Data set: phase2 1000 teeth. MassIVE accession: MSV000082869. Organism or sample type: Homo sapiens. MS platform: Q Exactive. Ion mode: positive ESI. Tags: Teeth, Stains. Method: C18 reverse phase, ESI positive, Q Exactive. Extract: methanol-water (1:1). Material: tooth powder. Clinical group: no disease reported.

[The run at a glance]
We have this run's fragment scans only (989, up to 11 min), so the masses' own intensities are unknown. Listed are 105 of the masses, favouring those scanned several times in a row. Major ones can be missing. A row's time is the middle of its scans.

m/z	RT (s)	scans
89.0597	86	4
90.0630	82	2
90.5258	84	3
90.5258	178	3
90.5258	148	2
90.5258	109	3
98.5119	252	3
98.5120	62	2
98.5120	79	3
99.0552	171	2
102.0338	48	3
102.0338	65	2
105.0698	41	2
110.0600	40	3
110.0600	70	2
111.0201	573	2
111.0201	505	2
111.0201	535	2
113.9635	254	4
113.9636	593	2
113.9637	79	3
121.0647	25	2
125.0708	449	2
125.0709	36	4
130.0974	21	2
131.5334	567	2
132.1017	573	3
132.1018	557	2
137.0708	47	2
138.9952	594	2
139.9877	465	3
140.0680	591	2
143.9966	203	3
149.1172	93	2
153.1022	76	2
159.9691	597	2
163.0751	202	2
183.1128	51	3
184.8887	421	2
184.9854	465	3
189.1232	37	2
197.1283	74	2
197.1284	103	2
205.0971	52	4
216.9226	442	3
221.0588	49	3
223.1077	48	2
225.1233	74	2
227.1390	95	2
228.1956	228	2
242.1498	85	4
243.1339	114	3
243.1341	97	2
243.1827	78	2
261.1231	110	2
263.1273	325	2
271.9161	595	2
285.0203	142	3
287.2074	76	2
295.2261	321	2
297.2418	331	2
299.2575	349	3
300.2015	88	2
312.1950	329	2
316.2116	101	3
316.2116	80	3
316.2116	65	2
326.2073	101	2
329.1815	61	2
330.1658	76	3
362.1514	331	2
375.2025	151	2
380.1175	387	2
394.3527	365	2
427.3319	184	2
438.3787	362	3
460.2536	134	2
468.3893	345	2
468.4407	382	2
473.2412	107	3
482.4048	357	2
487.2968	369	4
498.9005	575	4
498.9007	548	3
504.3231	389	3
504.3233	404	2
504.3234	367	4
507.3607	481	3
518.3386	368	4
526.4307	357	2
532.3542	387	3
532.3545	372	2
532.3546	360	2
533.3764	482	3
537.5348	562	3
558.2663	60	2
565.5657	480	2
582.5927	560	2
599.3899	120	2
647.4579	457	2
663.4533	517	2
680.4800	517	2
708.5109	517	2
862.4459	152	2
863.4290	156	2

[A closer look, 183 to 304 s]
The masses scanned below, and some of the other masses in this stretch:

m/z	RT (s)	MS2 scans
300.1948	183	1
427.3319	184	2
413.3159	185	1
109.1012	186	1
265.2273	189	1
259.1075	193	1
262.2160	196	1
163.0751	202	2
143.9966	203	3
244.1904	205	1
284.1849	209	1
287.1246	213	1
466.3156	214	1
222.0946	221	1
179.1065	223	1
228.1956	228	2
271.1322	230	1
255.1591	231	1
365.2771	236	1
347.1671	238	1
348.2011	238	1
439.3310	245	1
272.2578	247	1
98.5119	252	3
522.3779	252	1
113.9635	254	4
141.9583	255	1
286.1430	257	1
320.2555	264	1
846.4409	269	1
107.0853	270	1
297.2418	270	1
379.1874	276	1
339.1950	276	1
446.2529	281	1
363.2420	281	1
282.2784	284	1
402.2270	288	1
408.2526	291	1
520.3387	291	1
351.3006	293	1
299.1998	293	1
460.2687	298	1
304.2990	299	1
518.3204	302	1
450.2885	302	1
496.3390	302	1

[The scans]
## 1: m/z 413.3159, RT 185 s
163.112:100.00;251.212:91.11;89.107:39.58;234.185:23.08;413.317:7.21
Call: Ion C26H41N2O2+, likely [M+H]+ of C26H40N2O2; structure open.
Peaks: 89.107: C4H13N2+; 163.112: C11H15O+; 234.185: C15H24NO+ loss of C11H17NO; 251.212: C15H27N2O+ loss of C11H14O; 413.317: C26H41N2O2+ precursor

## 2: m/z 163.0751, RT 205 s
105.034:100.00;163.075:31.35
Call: The ion is C10H11O2+.
Peaks: 105.034: C7H5O+ loss of C3H6O; 163.075: C10H11O2+ precursor

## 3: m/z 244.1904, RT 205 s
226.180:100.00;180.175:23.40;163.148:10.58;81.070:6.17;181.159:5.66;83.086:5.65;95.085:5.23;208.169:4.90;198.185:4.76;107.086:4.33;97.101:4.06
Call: Ion C13H26NO3+, likely [M+H]+ of C13H25NO3; structure open. Likely class: Fatty Acyls.
Peaks: 81.070: C6H9+ loss of C7H17NO3; 83.086: C6H11+ loss of C7H15NO3; 95.085: C7H11+ loss of C6H15NO3; 97.101: C7H13+ loss of C6H13NO3; 107.086: C8H11+; 163.148: C12H19+; 180.175: C12H22N+ loss of CH2O2 + H2O; 181.159: C12H21O+ loss of CH5NO2; 198.185: C12H24NO+ loss of CH2O2; 208.169: C13H22NO+ loss of 2 H2O; 226.180: C13H24NO2+ loss of H2O
Ranked candidates for C13H25NO3 [M+H]+: 13-amino-13-oxotridecanoic acid, NC(=O)CCCCCCCCCCCC(=O)O (in silico): 0.21; not listed: 0.79

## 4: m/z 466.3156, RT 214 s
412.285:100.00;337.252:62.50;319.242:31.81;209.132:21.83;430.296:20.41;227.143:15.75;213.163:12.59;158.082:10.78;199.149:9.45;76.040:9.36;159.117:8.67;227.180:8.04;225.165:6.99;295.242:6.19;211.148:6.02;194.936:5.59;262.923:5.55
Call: Neutral formula C26H43NO6 ([M+H]+); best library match glycocholic acid, SMILES CC(CCC(=O)NCC(=O)O)C1CCC2C3C(O)CC4CC(O)CCC4(C)C3CC(O)C12C. Stereochemistry is not determined. Compound class: Steroids and steroid derivatives.
Peaks: 76.040: C2H6NO2+; 158.082: C7H12NO3+ from *C(C)CCC(=O)NCC(=O)O; 159.117: C12H15+; 199.149: C15H19+; 209.132: C16H17+; 211.148: C16H19+; 213.163: C16H21+; 225.165: C17H21+; 227.143: C16H19O+; 227.180: C17H23+; 319.242: C24H31+; 337.252: C24H33O+; 412.285: C26H38NO3+ loss of 3 H2O; 430.296: C26H40NO4+ loss of 2 H2O

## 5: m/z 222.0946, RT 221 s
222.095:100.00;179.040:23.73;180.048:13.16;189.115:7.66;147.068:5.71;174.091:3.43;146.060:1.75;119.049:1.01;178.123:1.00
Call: Ion C12H16NOS+, likely [M+H]+ of C12H15NOS; structure open.
Peaks: 119.049: C8H7O+ loss of C4H9NS; 146.060: C9H8NO+ loss of C3H8S; 147.068: C9H9NO+•; 174.091: C11H12NO+ loss of CH4S; 178.123: C11H16NO+ loss of CS; 179.040: C9H9NOS+•; 180.048: C9H10NOS+ loss of C3H6; 189.115: C12H15NO+•; 222.095: C12H16NOS+ precursor

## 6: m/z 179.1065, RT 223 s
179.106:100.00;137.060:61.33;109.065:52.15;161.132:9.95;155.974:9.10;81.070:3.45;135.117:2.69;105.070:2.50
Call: Ion C11H15O2+, likely [M+H]+ of C11H14O2; structure open.
Peaks: 81.070: C6H9+ loss of C5H6O2; 105.070: C8H9+ loss of C3H6O2; 109.065: C7H9O+ loss of C4H6O; 135.117: C10H15+ loss of CO2; 137.060: C8H9O2+ loss of C3H6; 179.106: C11H15O2+ precursor

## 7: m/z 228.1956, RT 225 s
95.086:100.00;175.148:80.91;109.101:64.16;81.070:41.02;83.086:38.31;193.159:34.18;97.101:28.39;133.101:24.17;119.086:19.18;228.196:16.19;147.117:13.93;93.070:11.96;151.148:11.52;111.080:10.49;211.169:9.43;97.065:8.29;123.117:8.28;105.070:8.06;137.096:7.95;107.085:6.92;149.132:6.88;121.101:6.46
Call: The ion is C13H26NO2+. Likely class: Fatty Acyls.
Peaks: 81.070: C6H9+ loss of C7H17NO2; 83.086: C6H11+ loss of C7H15NO2; 93.070: C7H9+; 95.086: C7H11+ loss of C6H15NO2; 97.065: C6H9O+ loss of C7H17NO; 97.101: C7H13+ loss of C6H13NO2; 105.070: C8H9+; 107.085: C8H11+; 109.101: C8H13+ loss of C5H13NO2; 111.080: C7H11O+ loss of C6H15NO; 119.086: C9H11+; 121.101: C9H13+; 123.117: C9H15+ loss of C4H11NO2; 133.101: C10H13+; 147.117: C11H15+; 149.132: C11H17+; 151.148: C11H19+ loss of C2H7NO2; 175.148: C13H19+ loss of 2 H2O + NH3; 193.159: C13H21O+ loss of H2O + NH3; 211.169: C13H23O2+ loss of NH3; 228.196: C13H26NO2+ precursor

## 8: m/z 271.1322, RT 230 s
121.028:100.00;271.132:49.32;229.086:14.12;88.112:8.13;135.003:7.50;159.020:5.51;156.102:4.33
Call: Ion C17H19O3+, likely [M+H]+ of C17H18O3; structure open. Likely class: Benzene and substituted derivatives.
Peaks: 121.028: C7H5O2+ loss of C10H14O; 229.086: C14H13O3+ loss of C3H6; 271.132: C17H19O3+ precursor

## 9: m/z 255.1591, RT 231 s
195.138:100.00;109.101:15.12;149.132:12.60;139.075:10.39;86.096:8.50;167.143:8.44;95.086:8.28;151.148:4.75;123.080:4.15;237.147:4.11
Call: The ion is C14H23O4+.
Peaks: 95.086: C7H11+ loss of C7H12O4; 109.101: C8H13+ loss of C6H10O4; 123.080: C8H11O+ loss of C6H12O3; 139.075: C8H11O2+ loss of C6H12O2; 149.132: C11H17+ loss of C3H6O4; 151.148: C11H19+ loss of C3H4O4; 167.143: C11H19O+ loss of C3H4O3; 195.138: C12H19O2+ loss of C2H4O2

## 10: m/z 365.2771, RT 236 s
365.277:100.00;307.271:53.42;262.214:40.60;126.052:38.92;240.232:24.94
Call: [M+Na]+ of C19H38N2O3: Lauramidopropyl betaine, CCCCCCCCCCCC(=O)NCCC[N+](C)(C)CC(=O)[O-], or an isomer much like it. Likely class: Carboxylic acids and derivatives.
Peaks: 126.052: C4H9NNaO2+; 240.232: C15H30NO+ loss of C4H8NNaO2; 262.214: C15H29NNaO+ loss of C4H9NO2; 307.271: C17H36N2NaO+ loss of C2H2O2; 365.277: C19H38N2NaO3+ precursor

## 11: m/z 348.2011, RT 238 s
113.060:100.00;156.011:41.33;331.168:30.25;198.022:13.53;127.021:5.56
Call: Ion C16H30NO7+, likely [M+NH4]+ of C16H26O7; structure open.
Peaks: 113.060: C6H9O2+
Ranked candidates for C16H26O7 [M+NH4]+: Tetraethylene glycol dimethacrylate, C=C(C)C(=O)OCCOCCOCCOCCOC(=O)C(=C)C: 0.51; not listed: 0.49

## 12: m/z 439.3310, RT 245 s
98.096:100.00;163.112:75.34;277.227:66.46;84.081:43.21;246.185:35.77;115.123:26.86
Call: Ion C28H43N2O2+, likely [M+H]+ of C28H42N2O2; structure open. Likely class: Benzene and substituted derivatives.
Peaks: 84.081: C5H10N+; 98.096: C6H12N+; 115.123: C6H15N2+; 163.112: C11H15O+; 246.185: C16H24NO+ loss of C12H19NO; 277.227: C17H29N2O+ loss of C11H14O

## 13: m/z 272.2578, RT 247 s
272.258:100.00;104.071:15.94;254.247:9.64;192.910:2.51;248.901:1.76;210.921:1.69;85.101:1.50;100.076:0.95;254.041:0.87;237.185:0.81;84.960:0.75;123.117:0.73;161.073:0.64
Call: The ion is C16H34NO2+.
Peaks: 85.101: C6H13+ loss of C10H21NO2; 100.076: C5H10NO+ loss of C11H24O; 104.071: C4H10NO2+ loss of C12H24; 123.117: C9H15+; 254.247: C16H32NO+ loss of H2O; 272.258: C16H34NO2+ precursor

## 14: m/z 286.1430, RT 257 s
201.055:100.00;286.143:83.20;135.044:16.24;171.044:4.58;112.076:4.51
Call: Piperine, C17H19NO3, [M+H]+, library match (level 2). SMILES O=C(C=CC=Cc1ccc2c(c1)OCO2)N1CCCCC1 Stereochemistry is not determined.
Peaks: 112.076: C6H10NO+ from *C(=O)N1CCCCC1; 135.044: C8H7O2+ loss of C9H13NO; 171.044: C11H7O2+ loss of C6H13NO; 201.055: C12H9O3+ from *C(=O)C=CC=Cc1ccc2c(c1)OCO2; 286.143: C17H20NO3+ precursor

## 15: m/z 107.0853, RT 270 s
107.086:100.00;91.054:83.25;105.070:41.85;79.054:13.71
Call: The ion is C8H11+.
Peaks: 79.054: C6H7+ loss of C2H4; 91.054: C7H7+ loss of CH4; 107.086: C8H11+ precursor
Ranked candidates for C8H12O [M+H-H2O]+: 2,5-dimethylcyclohexa-2,4-dien-1-ol, CC1=CC=C(C)C(O)C1: 0.07; 1,5-dimethylcyclohexa-2,4-dien-1-ol, CC1=CC=CC(C)(O)C1: 0.06; 1,4-dimethylcyclohexa-2,4-dien-1-ol, CC1=CCC(C)(O)C=C1: 0.05; not listed: 0.82

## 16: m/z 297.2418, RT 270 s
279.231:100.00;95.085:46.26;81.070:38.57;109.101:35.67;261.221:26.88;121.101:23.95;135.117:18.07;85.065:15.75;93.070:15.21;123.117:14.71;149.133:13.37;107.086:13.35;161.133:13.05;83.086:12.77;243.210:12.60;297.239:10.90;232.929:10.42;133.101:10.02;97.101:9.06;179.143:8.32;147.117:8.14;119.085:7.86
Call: The ion is C18H33O3+.
Peaks: 81.070: C6H9+; 83.086: C6H11+; 85.065: C5H9O+; 93.070: C7H9+; 95.085: C7H11+; 97.101: C7H13+; 107.086: C8H11+ loss of C10H22O3; 109.101: C8H13+ loss of C10H20O3; 119.085: C9H11+; 121.101: C9H13+ loss of C9H20O3; 123.117: C9H15+ loss of C9H18O3; 133.101: C10H13+; 135.117: C10H15+ loss of C8H18O3; 147.117: C11H15+; 149.133: C11H17+ loss of C7H16O3; 161.133: C12H17+; 179.143: C12H19O+ loss of C6H14O2; 243.210: C18H27+ loss of 3 H2O; 261.221: C18H29O+ loss of 2 H2O; 279.231: C18H31O2+ loss of H2O; 297.239: C18H33O3+ precursor

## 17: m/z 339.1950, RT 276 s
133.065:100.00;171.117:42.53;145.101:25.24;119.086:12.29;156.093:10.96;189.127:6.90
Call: The ion is C22H27O3+. Likely class: Benzene and substituted derivatives.
Peaks: 119.086: C9H11+; 133.065: C9H9O+; 145.101: C11H13+ loss of C11H14O3; 156.093: C12H12+•; 171.117: C13H15+ loss of C9H12O3; 189.127: C13H17O+ loss of C9H10O2

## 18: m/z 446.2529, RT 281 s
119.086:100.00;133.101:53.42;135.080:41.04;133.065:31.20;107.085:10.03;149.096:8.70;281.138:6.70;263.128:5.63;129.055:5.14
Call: Ion C25H36NO6+, likely [M+NH4]+ of C25H32O6; structure open.
Peaks: 107.085: C8H11+; 119.086: C9H11+; 129.055: C6H9O3+; 133.065: C9H9O+; 133.101: C10H13+; 135.080: C9H11O+; 149.096: C10H13O+; 263.128: C15H19O4+ loss of C10H17NO2; 281.138: C15H21O5+ loss of C10H15NO
Ranked candidates for C25H32O6 [M+NH4]+: Cc1ccc(C2OC3COC(c4ccc(C(C)C)cc4)OC3C(C(O)CO)O2)cc1C: 0.19; Cc1ccc(C2OCC3OC(c4ccc(C(C)C)cc4)OC(C(O)CO)C3O2)cc1C: 0.10; Cc1ccc(C2OC(C(O)CO)C3OC(c4ccc(C)c(C)c4)OC(C)C3O2)cc1C: 0.05; not listed: 0.66

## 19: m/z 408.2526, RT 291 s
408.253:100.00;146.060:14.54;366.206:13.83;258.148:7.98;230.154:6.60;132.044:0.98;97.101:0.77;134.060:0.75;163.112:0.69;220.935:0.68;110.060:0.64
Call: The ion is C26H34NO3+.
Peaks: 97.101: C7H13+; 110.060: C6H8NO+; 132.044: C8H6NO+; 134.060: C8H8NO+; 146.060: C9H8NO+; 163.112: C11H15O+; 230.154: C15H20NO+ loss of C11H14O2; 258.148: C16H20NO2+ loss of C10H14O; 366.206: C23H28NO3+ loss of C3H6; 408.253: C26H34NO3+ precursor

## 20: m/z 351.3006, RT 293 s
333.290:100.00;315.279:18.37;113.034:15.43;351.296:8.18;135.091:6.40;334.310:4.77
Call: Ion C21H39N2O2+, likely [M+H]+ of C21H38N2O2; structure open. Likely class: Organooxygen compounds.
Peaks: 113.034: C4H5N2O2+; 135.091: C8H11N2+; 315.279: C21H35N2+ loss of 2 H2O; 333.290: C21H37N2O+ loss of H2O

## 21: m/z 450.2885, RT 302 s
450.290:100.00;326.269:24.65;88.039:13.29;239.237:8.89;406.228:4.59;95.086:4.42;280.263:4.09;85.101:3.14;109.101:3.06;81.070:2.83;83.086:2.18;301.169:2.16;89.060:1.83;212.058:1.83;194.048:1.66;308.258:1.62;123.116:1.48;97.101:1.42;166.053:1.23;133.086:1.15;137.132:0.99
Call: Ion C22H44NO6S+, likely [M+H]+ of C22H43NO6S; structure open.
Peaks: 81.070: C6H9+; 83.086: C6H11+; 85.101: C6H13+; 88.039: C3H6NO2+; 95.086: C7H11+; 97.101: C7H13+; 109.101: C8H13+; 123.116: C9H15+; 137.132: C10H17+; 166.053: C5H12NO3S+; 194.048: C6H12NO4S+; 212.058: C6H14NO5S+; 239.237: C16H31O+; 280.263: C18H34NO+ loss of C4H10O5S; 308.258: C19H34NO2+; 326.269: C19H36NO3+ loss of C3H8O3S; 450.290: C22H44NO6S+ precursor

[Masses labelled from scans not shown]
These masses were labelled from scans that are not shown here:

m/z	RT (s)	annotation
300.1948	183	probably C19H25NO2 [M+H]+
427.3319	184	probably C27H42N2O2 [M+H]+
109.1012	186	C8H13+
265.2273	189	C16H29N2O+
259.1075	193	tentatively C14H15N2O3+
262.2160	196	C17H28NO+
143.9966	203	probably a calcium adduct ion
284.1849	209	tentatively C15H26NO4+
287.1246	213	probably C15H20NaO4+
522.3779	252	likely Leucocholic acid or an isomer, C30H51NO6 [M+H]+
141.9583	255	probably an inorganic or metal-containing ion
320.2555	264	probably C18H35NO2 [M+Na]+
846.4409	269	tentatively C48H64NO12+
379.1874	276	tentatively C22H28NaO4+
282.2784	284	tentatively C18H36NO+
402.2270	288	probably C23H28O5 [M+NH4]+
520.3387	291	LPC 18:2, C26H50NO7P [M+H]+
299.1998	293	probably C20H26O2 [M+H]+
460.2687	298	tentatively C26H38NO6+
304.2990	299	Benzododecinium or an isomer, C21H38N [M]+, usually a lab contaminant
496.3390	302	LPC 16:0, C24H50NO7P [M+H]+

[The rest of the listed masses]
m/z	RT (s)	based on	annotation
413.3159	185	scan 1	probably C26H40N2O2 [M+H]+
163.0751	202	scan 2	C10H11O2+
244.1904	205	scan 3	probably C13H25NO3 [M+H]+
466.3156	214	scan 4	putatively glycocholic acid, C26H43NO6 [M+H]+
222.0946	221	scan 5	probably C12H15NOS [M+H]+
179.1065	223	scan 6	probably C11H14O2 [M+H]+
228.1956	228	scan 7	C13H26NO2+
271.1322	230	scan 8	probably C17H18O3 [M+H]+
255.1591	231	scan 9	C14H23O4+
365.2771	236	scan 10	Lauramidopropyl betaine or an isomer, C19H38N2O3 [M+Na]+, usually a lab contaminant
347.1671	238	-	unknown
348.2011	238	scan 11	probably C16H26O7 [M+NH4]+
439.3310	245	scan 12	probably C28H42N2O2 [M+H]+
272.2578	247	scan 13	C16H34NO2+
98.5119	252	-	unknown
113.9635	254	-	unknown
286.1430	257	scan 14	putatively Piperine, C17H19NO3 [M+H]+
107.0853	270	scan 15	C8H11+
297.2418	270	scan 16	C18H33O3+
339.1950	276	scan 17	C22H27O3+
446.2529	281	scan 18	probably C25H32O6 [M+NH4]+
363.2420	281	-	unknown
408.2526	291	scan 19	C26H34NO3+
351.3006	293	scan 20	probably C21H38N2O2 [M+H]+
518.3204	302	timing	probably [M+Na]+ of the molecule that gives 496.3390 (LPC 16:0)
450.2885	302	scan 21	probably C22H43NO6S [M+H]+

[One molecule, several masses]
- At 302 s, 2 masses probably come from one molecule, LPC 16:0 (C24H50NO7P): 496.3390 [M+H]+ and 518.3204 [M+Na]+.